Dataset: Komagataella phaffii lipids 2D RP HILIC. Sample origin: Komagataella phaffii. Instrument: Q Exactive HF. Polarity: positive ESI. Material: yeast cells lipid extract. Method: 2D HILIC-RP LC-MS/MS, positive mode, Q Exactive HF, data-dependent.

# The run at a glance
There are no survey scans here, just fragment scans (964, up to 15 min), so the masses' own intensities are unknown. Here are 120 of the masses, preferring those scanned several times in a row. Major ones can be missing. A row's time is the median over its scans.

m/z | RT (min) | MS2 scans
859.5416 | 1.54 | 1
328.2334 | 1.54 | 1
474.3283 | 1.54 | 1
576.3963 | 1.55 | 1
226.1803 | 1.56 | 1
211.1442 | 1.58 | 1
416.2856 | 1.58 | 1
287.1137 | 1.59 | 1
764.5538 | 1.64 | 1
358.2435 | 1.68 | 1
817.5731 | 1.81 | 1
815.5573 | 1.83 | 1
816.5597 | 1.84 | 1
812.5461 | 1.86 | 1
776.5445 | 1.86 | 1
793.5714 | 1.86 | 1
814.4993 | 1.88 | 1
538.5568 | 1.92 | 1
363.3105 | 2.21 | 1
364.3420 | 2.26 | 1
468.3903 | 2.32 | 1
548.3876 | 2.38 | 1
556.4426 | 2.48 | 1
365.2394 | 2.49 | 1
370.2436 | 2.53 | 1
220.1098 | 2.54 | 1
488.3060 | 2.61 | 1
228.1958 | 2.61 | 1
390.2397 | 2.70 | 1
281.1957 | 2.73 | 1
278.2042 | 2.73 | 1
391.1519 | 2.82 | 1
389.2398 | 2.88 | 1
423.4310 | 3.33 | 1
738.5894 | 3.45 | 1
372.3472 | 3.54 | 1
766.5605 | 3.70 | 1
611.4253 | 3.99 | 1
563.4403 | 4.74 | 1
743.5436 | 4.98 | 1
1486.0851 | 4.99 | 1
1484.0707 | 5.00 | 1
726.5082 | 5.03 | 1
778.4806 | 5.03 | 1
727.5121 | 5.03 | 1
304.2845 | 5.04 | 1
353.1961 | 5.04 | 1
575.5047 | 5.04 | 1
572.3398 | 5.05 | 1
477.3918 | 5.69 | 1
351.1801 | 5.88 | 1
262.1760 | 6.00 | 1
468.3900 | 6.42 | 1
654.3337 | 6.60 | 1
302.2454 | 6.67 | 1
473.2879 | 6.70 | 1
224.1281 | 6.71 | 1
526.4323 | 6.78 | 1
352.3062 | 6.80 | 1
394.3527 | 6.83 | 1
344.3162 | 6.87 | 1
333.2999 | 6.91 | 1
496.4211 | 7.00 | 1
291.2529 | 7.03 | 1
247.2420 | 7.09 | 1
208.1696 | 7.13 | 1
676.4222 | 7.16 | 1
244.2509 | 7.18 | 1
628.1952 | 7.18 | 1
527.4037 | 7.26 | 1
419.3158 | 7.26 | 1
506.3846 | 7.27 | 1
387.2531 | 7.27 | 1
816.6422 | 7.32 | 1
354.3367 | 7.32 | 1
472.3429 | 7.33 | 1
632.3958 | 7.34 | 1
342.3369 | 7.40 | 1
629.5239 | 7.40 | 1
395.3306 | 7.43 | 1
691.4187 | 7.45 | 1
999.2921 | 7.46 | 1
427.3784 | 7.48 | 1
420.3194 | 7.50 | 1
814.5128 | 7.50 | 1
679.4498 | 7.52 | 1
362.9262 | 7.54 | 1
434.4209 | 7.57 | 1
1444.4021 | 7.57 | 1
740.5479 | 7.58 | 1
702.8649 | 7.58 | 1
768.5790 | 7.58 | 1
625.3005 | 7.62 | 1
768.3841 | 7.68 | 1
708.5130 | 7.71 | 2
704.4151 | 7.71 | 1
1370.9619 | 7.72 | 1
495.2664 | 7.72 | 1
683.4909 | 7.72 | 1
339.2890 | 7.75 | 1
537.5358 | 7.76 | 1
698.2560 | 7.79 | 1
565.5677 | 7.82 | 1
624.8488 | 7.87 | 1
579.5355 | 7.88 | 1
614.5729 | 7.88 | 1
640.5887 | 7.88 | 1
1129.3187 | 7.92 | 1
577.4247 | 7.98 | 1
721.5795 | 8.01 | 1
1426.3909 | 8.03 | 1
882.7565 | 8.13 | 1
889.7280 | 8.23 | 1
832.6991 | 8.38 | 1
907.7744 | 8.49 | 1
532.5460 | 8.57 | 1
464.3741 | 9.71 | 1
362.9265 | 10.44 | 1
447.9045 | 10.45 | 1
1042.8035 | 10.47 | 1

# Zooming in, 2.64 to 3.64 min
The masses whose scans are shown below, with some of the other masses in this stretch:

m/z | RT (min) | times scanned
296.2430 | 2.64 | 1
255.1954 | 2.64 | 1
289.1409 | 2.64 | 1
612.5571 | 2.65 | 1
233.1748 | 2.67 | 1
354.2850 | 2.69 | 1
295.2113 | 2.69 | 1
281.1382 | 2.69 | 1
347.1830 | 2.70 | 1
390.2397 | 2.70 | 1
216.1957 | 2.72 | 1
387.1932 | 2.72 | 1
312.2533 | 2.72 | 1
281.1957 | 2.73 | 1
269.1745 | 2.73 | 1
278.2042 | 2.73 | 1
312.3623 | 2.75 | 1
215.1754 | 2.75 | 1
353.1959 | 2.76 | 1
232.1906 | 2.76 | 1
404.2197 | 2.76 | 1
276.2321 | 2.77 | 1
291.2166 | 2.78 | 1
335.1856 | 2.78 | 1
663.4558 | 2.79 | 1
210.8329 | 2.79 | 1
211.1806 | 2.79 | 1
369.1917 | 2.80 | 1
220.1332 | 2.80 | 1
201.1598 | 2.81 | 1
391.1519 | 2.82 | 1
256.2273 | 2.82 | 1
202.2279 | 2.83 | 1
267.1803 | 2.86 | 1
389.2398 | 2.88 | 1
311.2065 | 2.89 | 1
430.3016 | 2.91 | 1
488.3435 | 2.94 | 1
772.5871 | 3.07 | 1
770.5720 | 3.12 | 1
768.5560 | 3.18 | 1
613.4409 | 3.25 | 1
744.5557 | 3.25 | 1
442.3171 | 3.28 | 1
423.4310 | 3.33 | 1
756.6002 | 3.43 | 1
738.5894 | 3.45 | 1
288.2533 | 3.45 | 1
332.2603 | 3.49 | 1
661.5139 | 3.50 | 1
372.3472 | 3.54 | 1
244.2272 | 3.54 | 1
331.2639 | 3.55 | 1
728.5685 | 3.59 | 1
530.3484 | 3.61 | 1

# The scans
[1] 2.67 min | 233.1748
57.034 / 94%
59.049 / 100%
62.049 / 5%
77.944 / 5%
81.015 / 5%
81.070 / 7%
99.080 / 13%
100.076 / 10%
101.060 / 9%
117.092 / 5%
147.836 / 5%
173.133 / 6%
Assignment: Ion formula C12H25O4+; adduct and structure open.
Candidates, with the chance of each:
- 0.05 C=CCOCC(C)OCC(C)OCC(C)O as [M+H]+
- 0.05 Tetrapropylene glycol, CC(O)COC(C)COC(C)COC(C)CO as [M+H-H2O]+
- 0.90 none of these
Fragment ions:
- 117.092: C6H13O2+
- 101.060: C5H9O2+
- 99.080: C6H11O+
- 81.070: C6H9+
- 59.049: C3H7O+
- 57.034: C3H5O+

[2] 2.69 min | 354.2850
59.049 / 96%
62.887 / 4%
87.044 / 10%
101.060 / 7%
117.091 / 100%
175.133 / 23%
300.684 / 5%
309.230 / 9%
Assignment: C17H40NO6+; most likely C17H36O6 as [M+NH4]+. No structure assigned. Class: Organooxygen compounds.
Candidates for C17H36O6 [M+NH4]+, with the chance of each:
- 0.46 CCOCC(C)OCC(C)OCC(C)OCC(C)OCC(C)O
- 0.29 CCOC(C)COC(C)COC(C)COC(C)COC(C)CO
- 0.25 none of these
Fragment ions:
- 175.133: C9H19O3+
- 117.091: C6H13O2+
- 101.060: C5H9O2+
- 87.044: C4H7O2+
- 59.049: C3H7O+

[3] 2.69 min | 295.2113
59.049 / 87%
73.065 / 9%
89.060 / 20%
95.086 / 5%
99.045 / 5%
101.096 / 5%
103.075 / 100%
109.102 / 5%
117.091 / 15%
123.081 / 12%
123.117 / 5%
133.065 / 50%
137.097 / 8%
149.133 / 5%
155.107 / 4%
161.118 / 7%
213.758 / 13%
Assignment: C14H31O6+; most likely C14H30O6 as [M+H]+. No structure assigned. Class: Organooxygen compounds.
Fragment ions:
- 161.118: C8H17O3+
- 155.107: C9H15O2+
- 149.133: C11H17+
- 137.097: C9H13O+
- 133.065: C9H9O+
- 123.117: C9H15+
- 123.081: C8H11O+
- 117.091: C6H13O2+
- 109.102: C8H13+
- 103.075: C5H11O2+
- 101.096: C6H13O+
- 99.045: C5H7O2+
- 95.086: C7H11+
- 89.060: C4H9O2+
- 73.065: C4H9O+
- 59.049: C3H7O+

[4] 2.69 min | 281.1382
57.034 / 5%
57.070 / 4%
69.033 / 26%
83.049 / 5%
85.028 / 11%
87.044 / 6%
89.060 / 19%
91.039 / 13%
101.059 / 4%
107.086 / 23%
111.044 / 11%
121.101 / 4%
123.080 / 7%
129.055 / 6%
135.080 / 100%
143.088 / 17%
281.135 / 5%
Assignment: Ion formula C15H21O5+; adduct and structure open.
Candidates for C15H22O6 [M+H-H2O]+, with the chance of each:
- 0.27 Cc1ccc(C2OC(CO)C(O)C(C(O)CO)O2)cc1C
- 0.09 Cc1ccc(C2OCC(O)C(C(O)C(O)CO)O2)cc1C
- 0.07 Cc1ccc(C2OCC(O)C(C(O)C(O)CO)O2)c(C)c1
- 0.57 none of these
Fragment ions:
- 135.080: C9H11O+
- 129.055: C6H9O3+
- 123.080: C8H11O+
- 121.101: C9H13+
- 111.044: C6H7O2+
- 107.086: C8H11+
- 101.059: C5H9O2+
- 91.039: C3H7O3+
- 89.060: C4H9O2+
- 87.044: C4H7O2+
- 85.028: C4H5O2+
- 83.049: C5H7O+
- 69.033: C4H5O+
- 57.070: C4H9+
- 57.034: C3H5O+

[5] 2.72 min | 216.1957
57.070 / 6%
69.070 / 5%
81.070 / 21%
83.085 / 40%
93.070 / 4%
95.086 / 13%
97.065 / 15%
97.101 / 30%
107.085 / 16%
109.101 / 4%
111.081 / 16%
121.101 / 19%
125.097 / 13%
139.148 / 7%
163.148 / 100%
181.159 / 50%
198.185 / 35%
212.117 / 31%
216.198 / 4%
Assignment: Ion formula C12H26NO2+; adduct and structure open.
Fragment ions:
- 216.198: C12H26NO2+ precursor
- 198.185: C12H24NO+ (loss of H2O)
- 181.159: C12H21O+ (loss of H2O + NH3)
- 163.148: C12H19+ (loss of 2 H2O + NH3)
- 139.148: C10H19+ (loss of C2H7NO2)
- 121.101: C9H13+
- 111.081: C7H11O+
- 109.101: C8H13+
- 107.085: C8H11+
- 97.101: C7H13+
- 97.065: C6H9O+
- 95.086: C7H11+
- 93.070: C7H9+
- 83.085: C6H11+
- 81.070: C6H9+
- 69.070: C5H9+
- 57.070: C4H9+

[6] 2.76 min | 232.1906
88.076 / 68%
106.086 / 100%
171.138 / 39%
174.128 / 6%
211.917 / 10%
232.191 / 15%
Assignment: Ion formula C12H26NO3+; adduct and structure open. Class: Fatty Acyls.
Fragment ions:
- 232.191: C12H26NO3+ precursor
- 171.138: C10H19O2+ (loss of C2H7NO)
- 106.086: C4H12NO2+
- 88.076: C4H10NO+

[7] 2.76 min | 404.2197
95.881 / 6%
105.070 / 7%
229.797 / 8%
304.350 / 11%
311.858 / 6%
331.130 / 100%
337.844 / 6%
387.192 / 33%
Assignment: Formula candidates: C21H30N3O5+, score 0.41; C24H29F3NO+, score 0.29. Mass differences fit NH3 to 387.192. By mass alone: 105.070 C8H9+.

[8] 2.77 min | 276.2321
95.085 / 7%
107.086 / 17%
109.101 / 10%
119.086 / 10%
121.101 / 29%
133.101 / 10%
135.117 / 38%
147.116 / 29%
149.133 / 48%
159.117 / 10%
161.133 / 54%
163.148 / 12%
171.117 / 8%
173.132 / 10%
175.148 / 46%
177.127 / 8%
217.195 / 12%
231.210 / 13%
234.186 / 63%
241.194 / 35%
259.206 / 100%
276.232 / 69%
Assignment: Tentatively the lipid FA 18:4 amide (C18H29NO, [M+H]+).
Fragment ions:
- 276.232: C18H30NO+ precursor
- 259.206: C18H27O+ (loss of NH3)
- 241.194: C18H25+ (loss of H2O + NH3)
- 234.186: C15H24NO+ (loss of C3H6)
- 231.210: C17H27+ (loss of CH3NO)
- 217.195: C16H25+ (loss of C2H5NO)
- 177.127: C12H17O+ (loss of C6H13N)
- 175.148: C13H19+
- 173.132: C13H17+
- 163.148: C12H19+
- 161.133: C12H17+
- 159.117: C12H15+
- 149.133: C11H17+
- 147.116: C11H15+
- 135.117: C10H15+
- 133.101: C10H13+
- 121.101: C9H13+
- 119.086: C9H11+
- 109.101: C8H13+
- 107.086: C8H11+
- 95.085: C7H11+

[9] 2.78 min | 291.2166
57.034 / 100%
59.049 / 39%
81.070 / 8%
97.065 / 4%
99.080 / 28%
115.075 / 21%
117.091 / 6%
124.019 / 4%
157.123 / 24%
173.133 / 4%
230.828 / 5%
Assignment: Tentatively C=CCOCC(C)OCC(C)OCC(C)OCC(C)O or a related isomer (C15H30O5, [M+H]+).
Candidates for C15H30O5 [M+H]+, with the chance of each:
- 0.40 C=CCOCC(C)OCC(C)OCC(C)OCC(C)O
- 0.18 2-[2-[2-(2-prop-2-enoxypropoxy)propoxy]propoxy]propan-1-ol, C=CCOC(C)COC(C)COC(C)COC(C)CO
- 0.42 none of these
Fragment ions:
- 173.133: C13H17+
- 157.123: C9H17O2+
- 117.091: C6H13O2+
- 115.075: C6H11O2+
- 99.080: C6H11O+
- 97.065: C6H9O+
- 81.070: C6H9+
- 59.049: C3H7O+
- 57.034: C3H5O+

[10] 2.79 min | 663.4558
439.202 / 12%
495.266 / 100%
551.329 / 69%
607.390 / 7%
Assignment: [M+H]+ of C42H63O4P; probably Tris(2,4-di-tert-butylphenyl)phosphate, CC(C)(C)c1ccc(OP(=O)(Oc2ccc(C(C)(C)C)cc2C(C)(C)C)Oc2ccc(C(C)(C)C)cc2C(C)(C)C)c(C(C)(C)C)c1 or a near isomer. Class: Organic phosphoric acids and derivatives.
Candidates for C42H63O4P [M+H]+, with the chance of each:
- 0.46 Tris(2,4-di-tert-butylphenyl)phosphate, CC(C)(C)c1ccc(OP(=O)(Oc2ccc(C(C)(C)C)cc2C(C)(C)C)Oc2ccc(C(C)(C)C)cc2C(C)(C)C)c(C(C)(C)C)c1
- 0.04 tris(3,5-ditert-butylphenyl) phosphate, CC(C)(C)c1cc(OP(=O)(Oc2cc(C(C)(C)C)cc(C(C)(C)C)c2)Oc2cc(C(C)(C)C)cc(C(C)(C)C)c2)cc(C(C)(C)C)c1
- 0.50 none of these
Fragment ions:
- 607.390: C38H56O4P+ (loss of C4H8)
- 551.329: C34H48O4P+
- 495.266: C30H40O4P+
- 439.202: C26H32O4P+

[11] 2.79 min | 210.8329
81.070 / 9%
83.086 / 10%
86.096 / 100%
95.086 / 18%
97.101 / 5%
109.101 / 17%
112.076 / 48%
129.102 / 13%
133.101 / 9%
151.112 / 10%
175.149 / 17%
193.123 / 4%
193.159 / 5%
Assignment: Not annotated.

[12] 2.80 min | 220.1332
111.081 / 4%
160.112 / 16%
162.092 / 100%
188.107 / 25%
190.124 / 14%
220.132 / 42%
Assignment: Ion formula C13H18NO2+; adduct and structure open.
Fragment ions:
- 220.132: C13H18NO2+ precursor
- 190.124: C12H16NO+ (loss of CH2O)
- 188.107: C12H14NO+ (loss of CH4O)
- 162.092: C10H12NO+ (loss of C3H6O)
- 160.112: C11H14N+ (loss of C2H4O2)
- 111.081: C7H11O+

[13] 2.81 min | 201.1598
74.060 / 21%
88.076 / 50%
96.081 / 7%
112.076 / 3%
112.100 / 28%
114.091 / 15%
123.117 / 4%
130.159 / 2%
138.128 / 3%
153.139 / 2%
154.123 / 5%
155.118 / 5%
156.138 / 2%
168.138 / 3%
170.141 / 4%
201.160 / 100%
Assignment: Best ion formula, uncertain: C10H21N2O2+.
Fragment ions:
- 201.160: C10H21N2O2+ precursor
- 156.138: C9H18NO+ (loss of CH3NO)
- 155.118: C8H15N2O+ (loss of C2H6O)
- 154.123: C9H16NO+ (loss of CH5NO)
- 153.139: C9H17N2+ (loss of CH4O2)
- 138.128: C9H16N+ (loss of CH5NO2)
- 130.159: C8H20N+ (loss of C2HNO2)
- 123.117: C9H15+ (loss of CH6N2O2)
- 114.091: C6H12NO+ (loss of C4H9NO)
- 112.076: C6H10NO+ (loss of C4H11NO)
- 96.081: C6H10N+
- 88.076: C4H10NO+
- 74.060: C3H8NO+

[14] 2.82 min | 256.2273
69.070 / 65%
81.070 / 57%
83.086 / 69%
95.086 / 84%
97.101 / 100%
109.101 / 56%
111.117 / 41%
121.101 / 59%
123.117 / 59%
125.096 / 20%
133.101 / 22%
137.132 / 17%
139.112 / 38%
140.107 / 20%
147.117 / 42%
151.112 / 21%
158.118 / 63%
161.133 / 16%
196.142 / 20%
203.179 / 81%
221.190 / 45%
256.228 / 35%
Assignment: Ion formula C15H30NO2+; adduct and structure open.
Fragment ions:
- 256.228: C15H30NO2+ precursor
- 221.190: C15H25O+ (loss of H2O + NH3)
- 203.179: C15H23+ (loss of 2 H2O + NH3)
- 161.133: C12H17+
- 158.118: C8H16NO2+ (loss of C7H14)
- 139.112: C9H15O+
- 137.132: C10H17+
- 133.101: C10H13+
- 125.096: C8H13O+
- 123.117: C9H15+
- 121.101: C9H13+
- 111.117: C8H15+
- 109.101: C8H13+
- 97.101: C7H13+
- 95.086: C7H11+
- 83.086: C6H11+
- 81.070: C6H9+
- 69.070: C5H9+

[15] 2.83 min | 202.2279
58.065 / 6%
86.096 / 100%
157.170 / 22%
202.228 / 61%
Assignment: Ion formula C11H28N3+; adduct and structure open. Class: Organonitrogen compounds.
Candidates for C11H27N3 [M+H]+, with the chance of each:
- 0.37 2,6,10-Trimethyl-2,6,10-triazaundecane, CN(C)CCCN(C)CCCN(C)C
- 0.63 none of these
Fragment ions:
- 202.228: C11H28N3+ precursor
- 157.170: C9H21N2+ (loss of C2H7N)
- 86.096: C5H12N+
- 58.065: C3H8N+

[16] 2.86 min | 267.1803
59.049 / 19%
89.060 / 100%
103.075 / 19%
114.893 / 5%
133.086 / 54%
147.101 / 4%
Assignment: C12H27O6+; most likely C12H26O6 as [M+H]+. No structure assigned. Class: Organooxygen compounds.
Candidates for C12H26O6 [M+H]+, with the chance of each:
- 0.08 CC(O)COCCOCCOCCOCC(C)O
- 0.05 CC(CO)OCCOCCOCCOC(C)CO
- 0.05 OCCCOCCOCCOCCOCCCO
- 0.04 CC(CO)OCC(C)OCCOCCOCCO (in silico)
- 0.03 CC(O)COC(C)COCCOCCOCCO (in silico)
- 0.75 none of these
Fragment ions:
- 147.101: C7H15O3+
- 133.086: C6H13O3+
- 103.075: C5H11O2+
- 89.060: C4H9O2+
- 59.049: C3H7O+

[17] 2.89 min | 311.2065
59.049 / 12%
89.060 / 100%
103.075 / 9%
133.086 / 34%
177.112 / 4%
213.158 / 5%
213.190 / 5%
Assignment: C14H31O7+; most likely C14H30O7 as [M+H]+. No structure assigned. Class: Organooxygen compounds.
Candidates for C14H30O7 [M+H]+, with the chance of each:
- 0.08 CC(O)COC(C)COCCOCCOCCOCCO (in silico)
- 0.07 CC(CO)OCC(C)OCCOCCOCCOCCO (in silico)
- 0.03 CC(O)COCCOCCOCCOCCOCC(C)O (in silico)
- 0.82 none of these
Fragment ions:
- 177.112: C8H17O4+
- 133.086: C6H13O3+
- 103.075: C5H11O2+
- 89.060: C4H9O2+
- 59.049: C3H7O+

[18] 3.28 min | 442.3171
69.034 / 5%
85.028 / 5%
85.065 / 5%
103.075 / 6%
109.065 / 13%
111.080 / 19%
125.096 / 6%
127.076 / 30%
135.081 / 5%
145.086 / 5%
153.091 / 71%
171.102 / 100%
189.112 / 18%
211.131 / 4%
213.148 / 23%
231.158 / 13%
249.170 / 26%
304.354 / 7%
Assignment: Best ion formula, uncertain: C24H44NO6+.
Fragment ions:
- 249.170: C12H25O5+
- 231.158: C12H23O4+
- 213.148: C12H21O3+
- 189.112: C9H17O4+
- 171.102: C9H15O3+
- 153.091: C9H13O2+
- 145.086: C7H13O3+
- 135.081: C9H11O+
- 127.076: C7H11O2+
- 125.096: C8H13O+
- 111.080: C7H11O+
- 109.065: C7H9O+
- 103.075: C5H11O2+
- 85.065: C5H9O+
- 85.028: C4H5O2+
- 69.034: C4H5O+

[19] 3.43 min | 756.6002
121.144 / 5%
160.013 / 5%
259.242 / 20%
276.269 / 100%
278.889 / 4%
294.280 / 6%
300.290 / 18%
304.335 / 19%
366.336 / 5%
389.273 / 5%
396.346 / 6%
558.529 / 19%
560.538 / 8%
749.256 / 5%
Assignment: C43H82NO9+; most likely C43H81NO9 as [M+H]+. No structure assigned. Class: Sphingolipids.
Fragment ions:
- 560.538: C37H70NO2+
- 396.346: C24H46NO3+
- 366.336: C23H44NO2+
- 300.290: C18H38NO2+
- 294.280: C19H36NO+
- 276.269: C19H34N+
- 259.242: C19H31+

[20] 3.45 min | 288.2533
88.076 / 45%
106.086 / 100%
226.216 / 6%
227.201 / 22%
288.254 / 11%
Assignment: [M+H]+ of C16H33NO3: Lauryl diethanolamide, CCCCCCCCCCCC(=O)N(CCO)CCO, or an isomer much like it. Class: Fatty Acyls.
Candidates for C16H33NO3 [M+H]+, with the chance of each:
- 0.16 Lauryl diethanolamide, CCCCCCCCCCCC(=O)N(CCO)CCO
- 0.84 none of these
Fragment ions:
- 288.254: C16H34NO3+ precursor
- 227.201: C14H27O2+ (loss of C2H7NO)
- 226.216: C14H28NO+ (loss of C2H6O2)
- 106.086: C4H12NO2+
- 88.076: C4H10NO+

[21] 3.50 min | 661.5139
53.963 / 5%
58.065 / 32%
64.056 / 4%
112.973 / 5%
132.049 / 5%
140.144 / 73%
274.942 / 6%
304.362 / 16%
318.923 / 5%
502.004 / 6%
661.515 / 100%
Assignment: By mass alone: 140.144 C9H18N+, 58.065 C3H8N+.

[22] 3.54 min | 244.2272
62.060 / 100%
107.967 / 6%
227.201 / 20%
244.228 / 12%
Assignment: [M+H]+ of C14H29NO2; probably N-lauroylethanolamine, CCCCCCCCCCCC(=O)NCCO or a near isomer.
Candidates for C14H29NO2 [M+H]+, with the chance of each:
- 0.37 N-lauroylethanolamine, CCCCCCCCCCCC(=O)NCCO
- 0.63 none of these
Fragment ions:
- 244.228: C14H30NO2+ precursor
- 227.201: C14H27O2+ (loss of NH3)
- 62.060: C2H8NO+

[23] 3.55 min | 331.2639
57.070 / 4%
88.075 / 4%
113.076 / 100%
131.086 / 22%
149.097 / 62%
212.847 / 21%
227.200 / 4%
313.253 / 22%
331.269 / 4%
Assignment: Mass differences fit H2O to 313.253. By mass alone: 149.097 C10H13O+, 131.086 C10H11+.

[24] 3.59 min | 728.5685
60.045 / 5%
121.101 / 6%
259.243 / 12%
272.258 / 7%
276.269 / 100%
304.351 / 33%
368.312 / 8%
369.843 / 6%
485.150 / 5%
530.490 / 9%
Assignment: Best ion formula, uncertain: C41H78NO9+. Class: Sphingolipids.
Fragment ions:
- 276.269: C19H34N+
- 272.258: C16H34NO2+
- 259.243: C19H31+
- 121.101: C9H13+
- 60.045: C2H6NO+

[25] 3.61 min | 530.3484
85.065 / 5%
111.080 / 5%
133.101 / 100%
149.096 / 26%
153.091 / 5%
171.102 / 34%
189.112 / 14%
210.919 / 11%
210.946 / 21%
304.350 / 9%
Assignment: C31H48NO6+; most likely C31H44O6 as [M+NH4]+. No structure assigned. Class: Benzene and substituted derivatives.
Fragment ions:
- 189.112: C9H17O4+
- 171.102: C9H15O3+
- 153.091: C9H13O2+
- 149.096: C10H13O+
- 133.101: C10H13+
- 111.080: C7H11O+
- 85.065: C5H9O+

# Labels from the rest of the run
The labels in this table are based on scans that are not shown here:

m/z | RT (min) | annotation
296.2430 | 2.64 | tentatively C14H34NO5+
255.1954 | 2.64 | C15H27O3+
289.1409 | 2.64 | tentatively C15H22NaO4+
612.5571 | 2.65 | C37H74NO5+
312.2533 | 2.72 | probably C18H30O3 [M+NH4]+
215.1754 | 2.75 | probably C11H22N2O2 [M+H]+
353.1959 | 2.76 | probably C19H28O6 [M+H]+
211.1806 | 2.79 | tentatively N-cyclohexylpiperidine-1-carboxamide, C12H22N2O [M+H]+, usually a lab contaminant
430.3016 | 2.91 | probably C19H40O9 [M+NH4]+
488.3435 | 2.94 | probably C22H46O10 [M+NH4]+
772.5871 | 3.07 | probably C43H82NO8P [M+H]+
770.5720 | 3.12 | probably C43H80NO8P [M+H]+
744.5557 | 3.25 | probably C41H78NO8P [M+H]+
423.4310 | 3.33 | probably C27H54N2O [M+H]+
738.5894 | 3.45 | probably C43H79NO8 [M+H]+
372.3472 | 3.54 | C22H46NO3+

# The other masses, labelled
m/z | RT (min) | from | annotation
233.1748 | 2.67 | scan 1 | C12H25O4+
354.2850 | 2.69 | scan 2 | probably C17H36O6 [M+NH4]+
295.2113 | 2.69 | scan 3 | probably C14H30O6 [M+H]+
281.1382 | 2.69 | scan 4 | C15H21O5+
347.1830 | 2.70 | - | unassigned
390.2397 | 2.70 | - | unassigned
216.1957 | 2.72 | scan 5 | C12H26NO2+
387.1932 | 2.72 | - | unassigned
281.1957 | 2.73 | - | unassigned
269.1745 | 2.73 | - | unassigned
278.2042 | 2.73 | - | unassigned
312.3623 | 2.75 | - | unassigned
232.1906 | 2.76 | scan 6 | C12H26NO3+
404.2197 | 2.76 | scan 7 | unassigned
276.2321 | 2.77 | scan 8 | tentatively FA 18:4 amide, C18H29NO [M+H]+
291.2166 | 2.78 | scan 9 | tentatively C=CCOCC(C)OCC(C)OCC(C)OCC(C)O or an isomer, C15H30O5 [M+H]+, usually a lab contaminant
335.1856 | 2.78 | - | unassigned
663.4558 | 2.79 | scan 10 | likely Tris(2,4-di-tert-butylphenyl)phosphate or an isomer, C42H63O4P [M+H]+, usually a lab contaminant
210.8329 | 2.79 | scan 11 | unassigned
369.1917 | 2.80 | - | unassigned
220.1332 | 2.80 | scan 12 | C13H18NO2+
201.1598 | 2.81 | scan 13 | tentatively C10H21N2O2+
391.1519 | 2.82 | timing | probably [M+K]+ of the molecule that gives 353.1959 (C19H28O6)
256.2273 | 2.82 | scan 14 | C15H30NO2+
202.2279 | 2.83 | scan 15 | C11H28N3+
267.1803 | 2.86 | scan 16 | probably C12H26O6 [M+H]+
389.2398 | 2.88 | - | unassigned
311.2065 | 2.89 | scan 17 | probably C14H30O7 [M+H]+
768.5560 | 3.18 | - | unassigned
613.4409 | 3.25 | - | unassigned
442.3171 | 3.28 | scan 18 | tentatively C24H44NO6+
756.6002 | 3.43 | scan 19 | probably C43H81NO9 [M+H]+
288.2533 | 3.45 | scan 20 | Lauryl diethanolamide or an isomer, C16H33NO3 [M+H]+, usually a lab contaminant
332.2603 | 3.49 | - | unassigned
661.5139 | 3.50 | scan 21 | unassigned
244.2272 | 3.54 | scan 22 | likely N-lauroylethanolamine or an isomer, C14H29NO2 [M+H]+
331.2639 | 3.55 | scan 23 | unassigned
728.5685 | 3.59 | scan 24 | tentatively C41H78NO9+
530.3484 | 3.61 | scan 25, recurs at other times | probably C31H44O6 [M+NH4]+ (perhaps background, or a peak's tail)

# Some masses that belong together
- At 2.76 min, 2 masses probably come from one molecule, C19H28O6: 353.1959 [M+H]+ and 391.1519 [M+K]+.